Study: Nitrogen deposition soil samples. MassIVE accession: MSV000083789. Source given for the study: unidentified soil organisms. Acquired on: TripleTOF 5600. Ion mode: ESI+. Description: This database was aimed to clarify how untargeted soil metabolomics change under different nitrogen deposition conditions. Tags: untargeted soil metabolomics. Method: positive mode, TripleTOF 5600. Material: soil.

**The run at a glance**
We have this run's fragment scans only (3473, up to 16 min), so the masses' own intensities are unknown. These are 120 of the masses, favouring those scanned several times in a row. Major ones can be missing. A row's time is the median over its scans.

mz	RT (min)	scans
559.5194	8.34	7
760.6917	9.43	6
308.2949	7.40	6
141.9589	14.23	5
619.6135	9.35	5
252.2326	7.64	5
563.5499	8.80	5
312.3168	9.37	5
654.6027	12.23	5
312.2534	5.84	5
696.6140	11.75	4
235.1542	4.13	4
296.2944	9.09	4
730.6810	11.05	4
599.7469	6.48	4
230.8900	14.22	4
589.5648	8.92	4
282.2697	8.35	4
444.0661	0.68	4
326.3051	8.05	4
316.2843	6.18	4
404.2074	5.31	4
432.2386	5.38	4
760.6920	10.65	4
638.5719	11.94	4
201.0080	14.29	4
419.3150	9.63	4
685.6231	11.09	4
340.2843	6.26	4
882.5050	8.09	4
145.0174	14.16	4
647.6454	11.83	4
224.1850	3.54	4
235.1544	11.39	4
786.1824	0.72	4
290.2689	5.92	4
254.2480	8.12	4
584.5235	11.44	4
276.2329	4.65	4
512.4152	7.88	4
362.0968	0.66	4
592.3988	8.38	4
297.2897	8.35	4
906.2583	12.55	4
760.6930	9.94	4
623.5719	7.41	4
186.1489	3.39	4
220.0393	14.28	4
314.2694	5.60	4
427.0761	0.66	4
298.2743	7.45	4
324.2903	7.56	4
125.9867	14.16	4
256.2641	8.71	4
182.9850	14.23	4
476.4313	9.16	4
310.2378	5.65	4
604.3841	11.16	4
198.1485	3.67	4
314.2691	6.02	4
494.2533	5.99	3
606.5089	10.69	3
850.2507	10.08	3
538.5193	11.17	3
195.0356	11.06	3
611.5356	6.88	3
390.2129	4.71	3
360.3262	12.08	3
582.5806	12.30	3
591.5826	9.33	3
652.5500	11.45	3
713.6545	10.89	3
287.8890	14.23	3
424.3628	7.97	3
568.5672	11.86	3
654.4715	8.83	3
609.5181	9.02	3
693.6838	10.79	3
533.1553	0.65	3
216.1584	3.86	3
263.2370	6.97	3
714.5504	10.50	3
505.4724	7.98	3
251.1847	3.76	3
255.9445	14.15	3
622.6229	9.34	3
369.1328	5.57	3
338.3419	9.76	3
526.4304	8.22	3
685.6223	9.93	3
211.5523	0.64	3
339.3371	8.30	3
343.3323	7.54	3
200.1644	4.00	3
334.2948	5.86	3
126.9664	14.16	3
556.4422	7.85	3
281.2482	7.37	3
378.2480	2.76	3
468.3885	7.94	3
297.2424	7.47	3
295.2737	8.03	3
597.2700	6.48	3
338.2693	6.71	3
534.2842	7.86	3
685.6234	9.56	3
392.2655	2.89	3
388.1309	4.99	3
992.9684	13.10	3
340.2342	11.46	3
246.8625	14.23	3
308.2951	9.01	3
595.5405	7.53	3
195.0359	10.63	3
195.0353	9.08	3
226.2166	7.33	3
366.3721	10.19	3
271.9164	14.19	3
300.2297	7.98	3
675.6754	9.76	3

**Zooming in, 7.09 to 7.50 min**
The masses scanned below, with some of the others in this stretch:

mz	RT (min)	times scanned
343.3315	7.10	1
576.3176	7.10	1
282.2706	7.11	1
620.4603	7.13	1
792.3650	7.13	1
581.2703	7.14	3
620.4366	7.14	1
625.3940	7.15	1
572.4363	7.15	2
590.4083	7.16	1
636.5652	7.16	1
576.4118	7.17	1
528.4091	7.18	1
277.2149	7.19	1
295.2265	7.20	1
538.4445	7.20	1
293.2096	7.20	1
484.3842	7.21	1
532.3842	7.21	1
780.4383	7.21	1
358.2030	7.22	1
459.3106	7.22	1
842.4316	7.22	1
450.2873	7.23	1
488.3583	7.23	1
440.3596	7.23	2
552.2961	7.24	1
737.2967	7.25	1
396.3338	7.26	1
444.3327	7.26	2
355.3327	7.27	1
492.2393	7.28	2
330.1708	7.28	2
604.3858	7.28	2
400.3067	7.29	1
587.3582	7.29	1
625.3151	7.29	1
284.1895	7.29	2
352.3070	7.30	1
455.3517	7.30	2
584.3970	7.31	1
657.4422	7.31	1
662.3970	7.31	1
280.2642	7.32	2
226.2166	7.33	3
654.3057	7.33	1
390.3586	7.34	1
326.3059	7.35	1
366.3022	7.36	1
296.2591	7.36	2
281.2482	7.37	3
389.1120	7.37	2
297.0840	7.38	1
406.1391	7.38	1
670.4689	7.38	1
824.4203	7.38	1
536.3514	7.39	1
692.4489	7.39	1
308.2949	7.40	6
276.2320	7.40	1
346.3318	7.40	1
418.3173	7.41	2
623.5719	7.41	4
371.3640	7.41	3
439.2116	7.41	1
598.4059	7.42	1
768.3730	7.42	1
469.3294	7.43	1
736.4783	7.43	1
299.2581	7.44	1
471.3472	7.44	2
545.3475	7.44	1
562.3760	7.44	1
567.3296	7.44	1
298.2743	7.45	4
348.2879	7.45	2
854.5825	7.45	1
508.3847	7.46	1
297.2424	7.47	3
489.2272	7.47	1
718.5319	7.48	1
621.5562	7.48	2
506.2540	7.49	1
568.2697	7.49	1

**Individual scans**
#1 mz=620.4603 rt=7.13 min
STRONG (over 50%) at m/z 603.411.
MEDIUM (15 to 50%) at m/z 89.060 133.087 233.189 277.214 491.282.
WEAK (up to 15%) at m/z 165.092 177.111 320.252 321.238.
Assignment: Fragments with one fitting formula: 133.087 C6H13O3+, 89.060 C4H9O2+. Commonly read as 133.087 (polyethylene glycol unit), 89.060 (polyethylene glycol unit), though other structures fit.

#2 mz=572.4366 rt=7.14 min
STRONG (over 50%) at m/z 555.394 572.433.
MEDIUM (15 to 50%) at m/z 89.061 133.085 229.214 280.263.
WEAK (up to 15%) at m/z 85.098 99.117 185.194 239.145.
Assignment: Composition C28H62NO10+; not identified further. This scan alone may not settle the call.

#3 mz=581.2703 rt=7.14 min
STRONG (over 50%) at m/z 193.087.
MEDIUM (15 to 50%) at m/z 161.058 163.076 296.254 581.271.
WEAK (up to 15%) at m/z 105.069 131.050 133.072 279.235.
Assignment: Tentatively COc1cc(C(OC)C(COC(=O)CC(C)C)Oc2ccc(C=CCOC(=O)CC(C)C)cc2OC)ccc1O (C31H42O9, [M+Na]+). Confidence 0.51.
Candidates for C31H42O9 [M+Na]+, with the chance of each: COc1cc(C(OC)C(COC(=O)CC(C)C)Oc2ccc(C=CCOC(=O)CC(C)C)cc2OC)ccc1O 51%; none of these 49%

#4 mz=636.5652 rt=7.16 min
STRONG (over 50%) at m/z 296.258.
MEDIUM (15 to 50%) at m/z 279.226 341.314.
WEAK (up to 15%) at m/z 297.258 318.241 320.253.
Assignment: Tentative composition C38H74N3O4+. Another ion of the same compound would help confirm this. Confidence 0.85.

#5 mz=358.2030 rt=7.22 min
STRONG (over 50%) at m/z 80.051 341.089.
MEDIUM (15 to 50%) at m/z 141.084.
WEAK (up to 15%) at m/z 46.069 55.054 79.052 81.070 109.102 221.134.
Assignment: Tentative composition C21H28NO4+.

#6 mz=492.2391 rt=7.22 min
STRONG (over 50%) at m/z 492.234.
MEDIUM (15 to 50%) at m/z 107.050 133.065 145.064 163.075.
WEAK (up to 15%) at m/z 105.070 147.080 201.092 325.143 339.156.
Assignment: Fragments with one fitting formula: 107.050 C7H7O+, 105.070 C8H9+.

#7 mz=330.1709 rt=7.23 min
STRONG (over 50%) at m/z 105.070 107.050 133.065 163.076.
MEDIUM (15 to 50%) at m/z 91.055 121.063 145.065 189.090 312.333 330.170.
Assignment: [M+NH4]+ of C19H20O4; a weak lead is c1cc(OCC2CO2)ccc1Cc1ccc(OCC2CO2)cc1 or something close to it. Confidence 0.55.
Candidates for C19H20O4 [M+NH4]+, with the chance of each: c1cc(OCC2CO2)ccc1Cc1ccc(OCC2CO2)cc1 30%; c1ccc(OCC2CO2)c(Cc2ccccc2OCC2CO2)c1 12%; c1ccc(OCC2CO2)c(Cc2ccc(OCC3CO3)cc2)c1 7%; none of these 51%

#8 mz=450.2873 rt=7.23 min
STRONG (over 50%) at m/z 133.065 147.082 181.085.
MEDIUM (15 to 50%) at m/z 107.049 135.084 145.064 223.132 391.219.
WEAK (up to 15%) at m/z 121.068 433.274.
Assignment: Ranked ion formulas (unconfirmed): C22H44NO6S+ 0.20.

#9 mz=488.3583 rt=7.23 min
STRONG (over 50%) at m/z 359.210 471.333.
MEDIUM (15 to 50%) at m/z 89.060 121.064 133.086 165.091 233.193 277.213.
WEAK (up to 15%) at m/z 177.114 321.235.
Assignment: Neutral losses: NH3 to 471.333. [M+NH4]+ of C26H46O7, probably CC(C)(C)CC(C)(C)c1ccc(OCCOCCOCCOCCOCCOCCO)cc1. Confidence 0.77.
Candidates for C26H46O7 [M+NH4]+, with the chance of each: CC(C)(C)CC(C)(C)c1ccc(OCCOCCOCCOCCOCCOCCO)cc1 77%; none of these 23%

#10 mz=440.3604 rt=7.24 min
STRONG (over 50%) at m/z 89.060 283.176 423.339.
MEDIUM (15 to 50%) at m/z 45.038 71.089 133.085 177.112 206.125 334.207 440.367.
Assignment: Tentative composition C22H50NO7+. This scan alone may not settle the call.

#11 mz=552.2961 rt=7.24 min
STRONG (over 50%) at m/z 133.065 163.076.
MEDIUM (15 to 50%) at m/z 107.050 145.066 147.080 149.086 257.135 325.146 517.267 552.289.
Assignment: Tentative composition C32H42NO7+. This scan alone may not settle the call. Confidence 0.79.

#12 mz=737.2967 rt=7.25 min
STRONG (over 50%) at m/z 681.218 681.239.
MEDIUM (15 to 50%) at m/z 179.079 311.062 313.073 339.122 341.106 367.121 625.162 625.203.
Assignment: Ranked ion formulas (unconfirmed): C39H49N2O8S2+ 0.15.

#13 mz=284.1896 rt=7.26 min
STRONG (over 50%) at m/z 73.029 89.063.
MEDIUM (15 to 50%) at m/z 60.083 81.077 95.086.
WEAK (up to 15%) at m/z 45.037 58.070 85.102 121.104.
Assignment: Fragments with one fitting formula: 95.086 C7H11+, 85.102 C6H13+, 73.029 C3H5O2+.

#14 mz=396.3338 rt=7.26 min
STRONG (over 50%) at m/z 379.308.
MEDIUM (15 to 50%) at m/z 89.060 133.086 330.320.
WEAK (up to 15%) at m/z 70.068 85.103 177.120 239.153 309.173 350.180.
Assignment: Ion C20H46NO6+, likely [M+NH4]+ of C20H42O6; structure open. Confidence 0.93. Class: Organooxygen compounds.
Candidates for C20H42O6 [M+NH4]+, with the chance of each: 2-[2-[2-[2-(2-decoxyethoxy)ethoxy]ethoxy]ethoxy]ethanol, CCCCCCCCCCOCCOCCOCCOCCOCCO 45%; CCCCCCC(C)CCOCCOCCOCCOCCOCCO 7%; CCC(C)CCCCCCOCCOCCOCCOCCOCCO 6%; CC(C)CCCC(C)CCOCCOCCOCCOCCOCCO 5%; CC(C)CCCCCCCOCCOCCOCCOCCOCCO 3%; none of these 34%

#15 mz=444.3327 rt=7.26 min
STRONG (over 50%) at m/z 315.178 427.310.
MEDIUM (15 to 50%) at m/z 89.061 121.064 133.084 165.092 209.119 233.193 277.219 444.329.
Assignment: Composition C24H46NO6+; not identified further. This scan alone may not settle the call.

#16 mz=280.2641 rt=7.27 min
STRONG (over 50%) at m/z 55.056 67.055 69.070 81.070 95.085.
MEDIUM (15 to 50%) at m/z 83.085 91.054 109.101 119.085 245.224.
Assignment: Tentatively the lipid FA 18:2 amide (C18H33NO, [M+H]+). Confidence 0.65.

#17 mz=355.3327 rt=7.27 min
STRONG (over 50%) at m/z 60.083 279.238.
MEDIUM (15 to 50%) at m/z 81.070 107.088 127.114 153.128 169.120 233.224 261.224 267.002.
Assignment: Tentative composition C21H43N2O2+. This scan alone may not settle the call. Much of the strong signal is not assigned to this ion.

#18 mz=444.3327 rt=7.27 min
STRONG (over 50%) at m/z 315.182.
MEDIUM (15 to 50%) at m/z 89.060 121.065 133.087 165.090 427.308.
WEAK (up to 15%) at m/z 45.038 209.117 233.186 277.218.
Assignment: Neutral losses: NH3 to 427.308. [M+NH4]+ of C24H42O6, probably CC(C)(C)CC(C)(C)c1ccc(OCCOCCOCCOCCOCCO)cc1. Confidence 0.72.
Candidates for C24H42O6 [M+NH4]+, with the chance of each: CC(C)(C)CC(C)(C)c1ccc(OCCOCCOCCOCCOCCO)cc1 72%; CCCCCC(C)(C)c1ccc(OCCOCCOCCOCCOCCO)cc1 5%; none of these 23%

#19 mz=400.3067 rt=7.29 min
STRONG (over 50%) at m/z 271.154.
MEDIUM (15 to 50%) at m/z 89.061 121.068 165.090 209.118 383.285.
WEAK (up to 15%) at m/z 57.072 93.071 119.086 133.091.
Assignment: Composition C22H42NO5+; not identified further. This scan alone may not settle the call.

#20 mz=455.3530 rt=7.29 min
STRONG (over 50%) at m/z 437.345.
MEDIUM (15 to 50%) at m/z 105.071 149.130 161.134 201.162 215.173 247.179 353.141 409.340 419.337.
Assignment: Composition C30H47O3+; not identified further. This scan alone may not settle the call.

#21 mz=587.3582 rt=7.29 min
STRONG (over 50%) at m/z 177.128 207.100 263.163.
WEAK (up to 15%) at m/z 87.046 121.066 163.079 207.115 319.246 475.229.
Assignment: C34H50O8, [M+H]+, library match (level 2). SMILES Cc1cc(CCC(=O)OCCOCCOCCOC(=O)CCc2cc(C)c(O)c(C(C)(C)C)c2)cc(C(C)(C)C)c1O

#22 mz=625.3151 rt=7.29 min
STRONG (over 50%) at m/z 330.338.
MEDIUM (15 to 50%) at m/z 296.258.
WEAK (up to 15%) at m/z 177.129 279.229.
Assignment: Appears at about the same time as scan 21, and together they fit one molecule, C34H50O8, as [M+H]+ there and [M+K]+ here. That would make the ion C34H50KO8+.

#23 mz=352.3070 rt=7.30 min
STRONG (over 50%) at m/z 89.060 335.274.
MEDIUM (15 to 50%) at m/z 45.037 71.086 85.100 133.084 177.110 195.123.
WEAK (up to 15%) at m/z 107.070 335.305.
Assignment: Composition C18H42NO5+; not identified further. This scan alone may not settle the call.

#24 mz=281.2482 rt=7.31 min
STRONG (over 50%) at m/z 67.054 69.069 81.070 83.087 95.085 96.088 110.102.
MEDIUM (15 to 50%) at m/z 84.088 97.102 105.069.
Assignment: Composition C18H33O2+; not identified further.

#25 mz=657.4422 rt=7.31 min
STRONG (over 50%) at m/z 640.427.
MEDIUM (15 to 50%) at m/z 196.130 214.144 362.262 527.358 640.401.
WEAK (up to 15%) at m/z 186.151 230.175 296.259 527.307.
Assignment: Tentative composition C33H61N4O9+. Another ion of the same compound would help confirm this.

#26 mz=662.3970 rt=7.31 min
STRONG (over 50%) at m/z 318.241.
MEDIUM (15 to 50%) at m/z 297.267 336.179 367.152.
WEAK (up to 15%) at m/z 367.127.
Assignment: [M+Na]+ of C33H57N3O9; a weak lead is Enniatin B, CC(C)C1OC(=O)C(C(C)C)N(C)C(=O)C(C(C)C)OC(=O)C(C(C)C)N(C)C(=O)C(C(C)C)OC(=O)C(C(C)C)N(C)C1=O or something close to it. Confidence 0.67.
Candidates for C33H57N3O9 [M+Na]+, with the chance of each: Enniatin B, CC(C)C1OC(=O)C(C(C)C)N(C)C(=O)C(C(C)C)OC(=O)C(C(C)C)N(C)C(=O)C(C(C)C)OC(=O)C(C(C)C)N(C)C1=O 48%; none of these 52%

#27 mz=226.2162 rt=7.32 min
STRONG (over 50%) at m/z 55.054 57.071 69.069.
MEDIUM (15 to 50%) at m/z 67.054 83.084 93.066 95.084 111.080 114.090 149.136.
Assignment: Composition C14H28NO+; not identified further. This scan alone may not settle the call. Confidence 0.97.

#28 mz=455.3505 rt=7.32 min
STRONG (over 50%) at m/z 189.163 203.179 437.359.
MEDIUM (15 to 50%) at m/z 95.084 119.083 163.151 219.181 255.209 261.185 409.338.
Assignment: Composition C30H47O3+; not identified further.

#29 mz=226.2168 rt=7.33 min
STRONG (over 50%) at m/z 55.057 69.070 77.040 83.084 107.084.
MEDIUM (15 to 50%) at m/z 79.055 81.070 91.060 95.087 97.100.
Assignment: Composition C14H28NO+; not identified further. This scan alone may not settle the call.

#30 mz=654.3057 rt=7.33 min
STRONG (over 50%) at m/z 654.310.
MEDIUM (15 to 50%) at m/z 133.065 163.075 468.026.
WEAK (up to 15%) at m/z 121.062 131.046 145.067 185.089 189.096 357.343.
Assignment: Tentative composition C39H44NO8+.

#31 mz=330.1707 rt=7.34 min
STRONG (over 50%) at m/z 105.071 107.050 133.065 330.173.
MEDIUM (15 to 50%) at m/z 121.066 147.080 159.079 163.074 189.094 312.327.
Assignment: [M+NH4]+ of C19H20O4; a weak lead is c1cc(OCC2CO2)ccc1Cc1ccc(OCC2CO2)cc1 or something close to it. Confidence 0.56.
Candidates for C19H20O4 [M+NH4]+, with the chance of each: c1cc(OCC2CO2)ccc1Cc1ccc(OCC2CO2)cc1 30%; c1ccc(OCC2CO2)c(Cc2ccccc2OCC2CO2)c1 12%; c1ccc(OCC2CO2)c(Cc2ccc(OCC3CO3)cc2)c1 7%; none of these 51%

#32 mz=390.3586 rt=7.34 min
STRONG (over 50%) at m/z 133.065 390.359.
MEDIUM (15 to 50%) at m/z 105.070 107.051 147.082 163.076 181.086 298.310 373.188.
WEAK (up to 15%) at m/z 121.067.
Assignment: Tentative composition C22H48NO4+. Another ion of the same compound would help confirm this.

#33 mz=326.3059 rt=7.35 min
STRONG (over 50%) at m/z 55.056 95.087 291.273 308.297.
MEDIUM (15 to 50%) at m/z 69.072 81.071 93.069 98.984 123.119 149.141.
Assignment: Neutral losses: H2O to 308.297. Composition C20H40NO2+; not identified further.

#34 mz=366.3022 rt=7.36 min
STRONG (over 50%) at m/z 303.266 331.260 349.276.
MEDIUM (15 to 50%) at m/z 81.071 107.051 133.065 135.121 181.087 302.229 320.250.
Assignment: Neutral losses: NH3 to 349.276. Tentative composition C22H40NO3+. This scan alone may not settle the call.

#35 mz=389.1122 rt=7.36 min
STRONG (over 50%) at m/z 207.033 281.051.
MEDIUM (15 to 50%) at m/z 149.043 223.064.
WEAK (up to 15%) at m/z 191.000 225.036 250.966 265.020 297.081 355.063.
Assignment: Likely siloxane background ion. Confidence 0.95.

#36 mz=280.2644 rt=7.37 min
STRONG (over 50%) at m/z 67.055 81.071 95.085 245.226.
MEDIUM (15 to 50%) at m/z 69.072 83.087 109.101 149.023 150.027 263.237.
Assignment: Neutral losses: NH3 to 263.237, H2O + NH3 to 245.226. Tentatively the lipid FA 18:2 amide (C18H33NO, [M+H]+). Confidence 0.65.

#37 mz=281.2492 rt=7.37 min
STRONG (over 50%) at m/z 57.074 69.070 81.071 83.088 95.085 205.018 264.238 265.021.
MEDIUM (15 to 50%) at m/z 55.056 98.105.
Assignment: Tentative composition C18H33O2+. Much of the strong signal is not assigned to this ion.

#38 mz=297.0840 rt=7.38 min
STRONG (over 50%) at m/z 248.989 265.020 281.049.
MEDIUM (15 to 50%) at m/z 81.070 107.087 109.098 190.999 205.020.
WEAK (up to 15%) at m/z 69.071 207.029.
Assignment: Likely siloxane background ion. Confidence 0.95.

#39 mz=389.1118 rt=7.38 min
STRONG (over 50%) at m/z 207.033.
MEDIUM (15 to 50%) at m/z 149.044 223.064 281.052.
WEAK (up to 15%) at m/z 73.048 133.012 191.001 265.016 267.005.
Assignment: Likely siloxane background ion. Confidence 0.95.

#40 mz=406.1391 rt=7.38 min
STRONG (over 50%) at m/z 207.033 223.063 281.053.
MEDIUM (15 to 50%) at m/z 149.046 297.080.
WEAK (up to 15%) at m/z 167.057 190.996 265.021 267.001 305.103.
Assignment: Likely siloxane background ion. Confidence 0.95.

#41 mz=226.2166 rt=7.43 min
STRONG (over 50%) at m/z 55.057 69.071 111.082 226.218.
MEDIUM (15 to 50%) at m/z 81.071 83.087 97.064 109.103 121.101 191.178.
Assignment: Composition C14H28NO+; not identified further. This scan alone may not settle the call.

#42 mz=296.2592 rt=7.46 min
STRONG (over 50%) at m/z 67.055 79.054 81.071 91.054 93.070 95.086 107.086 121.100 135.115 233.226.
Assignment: Composition C18H34NO2+; not identified further. Confidence 0.98.

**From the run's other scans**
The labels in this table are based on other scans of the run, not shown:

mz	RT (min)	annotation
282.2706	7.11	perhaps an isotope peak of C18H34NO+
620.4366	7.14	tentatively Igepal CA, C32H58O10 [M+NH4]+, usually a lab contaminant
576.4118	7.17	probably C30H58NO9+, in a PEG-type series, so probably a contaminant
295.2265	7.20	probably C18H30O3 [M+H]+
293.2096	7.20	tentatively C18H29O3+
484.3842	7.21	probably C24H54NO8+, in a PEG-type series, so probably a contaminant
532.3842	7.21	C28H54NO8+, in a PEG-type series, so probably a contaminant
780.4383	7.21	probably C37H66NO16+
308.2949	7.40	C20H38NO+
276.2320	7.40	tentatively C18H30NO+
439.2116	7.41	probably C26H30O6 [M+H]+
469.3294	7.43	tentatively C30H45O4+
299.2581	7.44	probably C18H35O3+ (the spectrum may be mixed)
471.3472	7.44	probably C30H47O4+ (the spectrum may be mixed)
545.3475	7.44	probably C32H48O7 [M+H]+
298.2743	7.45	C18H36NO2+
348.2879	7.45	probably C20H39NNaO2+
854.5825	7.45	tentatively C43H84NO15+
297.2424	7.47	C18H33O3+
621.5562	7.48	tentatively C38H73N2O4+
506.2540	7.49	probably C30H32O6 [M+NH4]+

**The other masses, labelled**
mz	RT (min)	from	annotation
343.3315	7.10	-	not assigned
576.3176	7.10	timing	probably [M+NH4]+ of the molecule that gives 581.2703 (C31H42O9)
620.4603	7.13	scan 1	not assigned
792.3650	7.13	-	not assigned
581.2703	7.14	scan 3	tentatively COc1cc(C(OC)C(COC(=O)CC(C)C)Oc2ccc(C=CCOC(=O)CC(C)C)cc2OC)ccc1O, C31H42O9 [M+Na]+
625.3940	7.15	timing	probably [M+Na]+ of the molecule that gives 620.4366 (tentatively Igepal CA), usually a lab contaminant
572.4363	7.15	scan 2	probably C28H62NO10+, in a PEG-type series, so probably a contaminant
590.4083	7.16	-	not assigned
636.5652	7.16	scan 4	tentatively C38H74N3O4+
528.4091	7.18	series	probably a PEG-type polymer or detergent, in a series 44.026 Da apart in neutral mass
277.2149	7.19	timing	probably [M+H-H2O]+ of the molecule that gives 295.2265 (C18H30O3)
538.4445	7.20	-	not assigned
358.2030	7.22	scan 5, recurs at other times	tentatively C21H28NO4+ (perhaps background, or a peak's tail)
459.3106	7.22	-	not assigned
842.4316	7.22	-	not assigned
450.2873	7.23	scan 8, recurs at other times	not assigned (perhaps background, or a peak's tail)
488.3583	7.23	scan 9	likely CC(C)(C)CC(C)(C)c1ccc(OCCOCCOCCOCCOCCOCCO)cc1, C26H46O7 [M+NH4]+, usually a lab contaminant
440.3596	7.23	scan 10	tentatively C22H50NO7+, in a PEG-type series, so probably a contaminant
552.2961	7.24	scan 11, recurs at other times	tentatively C32H42NO7+ (perhaps background, or a peak's tail)
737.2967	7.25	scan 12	not assigned
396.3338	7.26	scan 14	probably C20H42O6 [M+NH4]+, in a PEG-type series, so probably a contaminant
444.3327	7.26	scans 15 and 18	likely CC(C)(C)CC(C)(C)c1ccc(OCCOCCOCCOCCOCCO)cc1, C24H42O6 [M+NH4]+, usually a lab contaminant
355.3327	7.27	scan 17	tentatively C21H43N2O2+ (the spectrum may be mixed)
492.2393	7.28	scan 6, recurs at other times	not assigned (perhaps background, or a peak's tail)
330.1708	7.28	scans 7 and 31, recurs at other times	tentatively c1cc(OCC2CO2)ccc1Cc1ccc(OCC2CO2)cc1 or an isomer, C19H20O4 [M+NH4]+, usually a lab contaminant (perhaps background, or a peak's tail)
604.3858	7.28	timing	probably [M+NH4]+ of the molecule that gives 587.3582 (C34H50O8), usually a lab contaminant
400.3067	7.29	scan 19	probably C22H42NO5+, in a PEG-type series, so probably a contaminant
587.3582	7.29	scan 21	putatively Cc1cc(CCC(=O)OCCOCCOCCOC(=O)CCc2cc(C)c(O)c(C(C)(C)C)c2)cc(C(C)(C)C)c1O, C34H50O8 [M+H]+, usually a lab contaminant
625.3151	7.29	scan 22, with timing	probably [M+K]+ of the molecule that gives 587.3582 (C34H50O8), usually a lab contaminant
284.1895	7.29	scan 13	not assigned
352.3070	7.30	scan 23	probably C18H42NO5+, in a PEG-type series, so probably a contaminant
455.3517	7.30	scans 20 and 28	probably C30H47O3+
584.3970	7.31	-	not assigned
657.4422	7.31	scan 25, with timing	probably [M+NH4]+ of the molecule that gives 662.3970 (tentatively Enniatin B or an isomer)
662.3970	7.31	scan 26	tentatively Enniatin B or an isomer, C33H57N3O9 [M+Na]+
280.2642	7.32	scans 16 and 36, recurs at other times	tentatively FA 18:2 amide, C18H33NO [M+H]+ (perhaps background, or a peak's tail)
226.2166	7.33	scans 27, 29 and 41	probably C14H28NO+
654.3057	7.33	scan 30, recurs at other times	tentatively C39H44NO8+ (perhaps background, or a peak's tail)
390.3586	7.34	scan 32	tentatively C22H48NO4+
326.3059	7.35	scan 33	probably C20H40NO2+
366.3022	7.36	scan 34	tentatively C22H40NO3+
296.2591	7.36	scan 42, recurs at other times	C18H34NO2+ (perhaps background, or a peak's tail)
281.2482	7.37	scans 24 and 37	probably C18H33O2+
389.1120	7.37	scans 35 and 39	probably a siloxane background ion
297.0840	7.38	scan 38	probably a siloxane background ion
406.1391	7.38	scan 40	probably a siloxane background ion
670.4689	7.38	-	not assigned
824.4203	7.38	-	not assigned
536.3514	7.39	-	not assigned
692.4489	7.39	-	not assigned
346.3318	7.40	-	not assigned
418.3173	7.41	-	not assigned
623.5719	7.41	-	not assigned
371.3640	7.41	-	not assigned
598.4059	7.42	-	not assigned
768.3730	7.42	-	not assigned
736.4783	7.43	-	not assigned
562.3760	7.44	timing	probably [M+NH4]+ of the molecule that gives 545.3475 (C32H48O7)
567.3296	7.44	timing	probably [M+Na]+ of the molecule that gives 545.3475 (C32H48O7)
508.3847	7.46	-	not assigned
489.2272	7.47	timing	probably [M+H]+ of the molecule that gives 506.2540 (C30H32O6)
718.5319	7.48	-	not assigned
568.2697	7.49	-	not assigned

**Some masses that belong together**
- At 7.14 min, 2 masses probably come from one molecule, tentatively COc1cc(C(OC)C(COC(=O)CC(C)C)Oc2ccc(C=CCOC(=O)CC(C)C)cc2OC)ccc1O (C31H42O9): 581.2703 [M+Na]+ and 576.3176 [M+NH4]+.
- At 7.14 min, 2 masses probably come from one molecule, tentatively Igepal CA (C32H58O10), usually a lab contaminant: 620.4366 [M+NH4]+ and 625.3940 [M+Na]+.
- At 7.20 min, 2 masses probably come from one molecule, C18H30O3: 295.2265 [M+H]+ and 277.2149 [M+H-H2O]+.
- At 7.29 min, 3 masses probably come from one molecule, putatively Cc1cc(CCC(=O)OCCOCCOCCOC(=O)CCc2cc(C)c(O)c(C(C)(C)C)c2)cc(C(C)(C)C)c1O (C34H50O8), usually a lab contaminant: 587.3582 [M+H]+, 604.3858 [M+NH4]+ and 625.3151 [M+K]+.
- At 7.31 min, 2 masses probably come from one molecule, tentatively Enniatin B or an isomer (C33H57N3O9): 662.3970 [M+Na]+ and 657.4422 [M+NH4]+.
- At 7.44 min, 3 masses probably come from one molecule, C32H48O7: 545.3475 [M+H]+, 567.3296 [M+Na]+ and 562.3760 [M+NH4]+.
- At 7.49 min, 2 masses probably come from one molecule, C30H32O6: 506.2540 [M+NH4]+ and 489.2272 [M+H]+.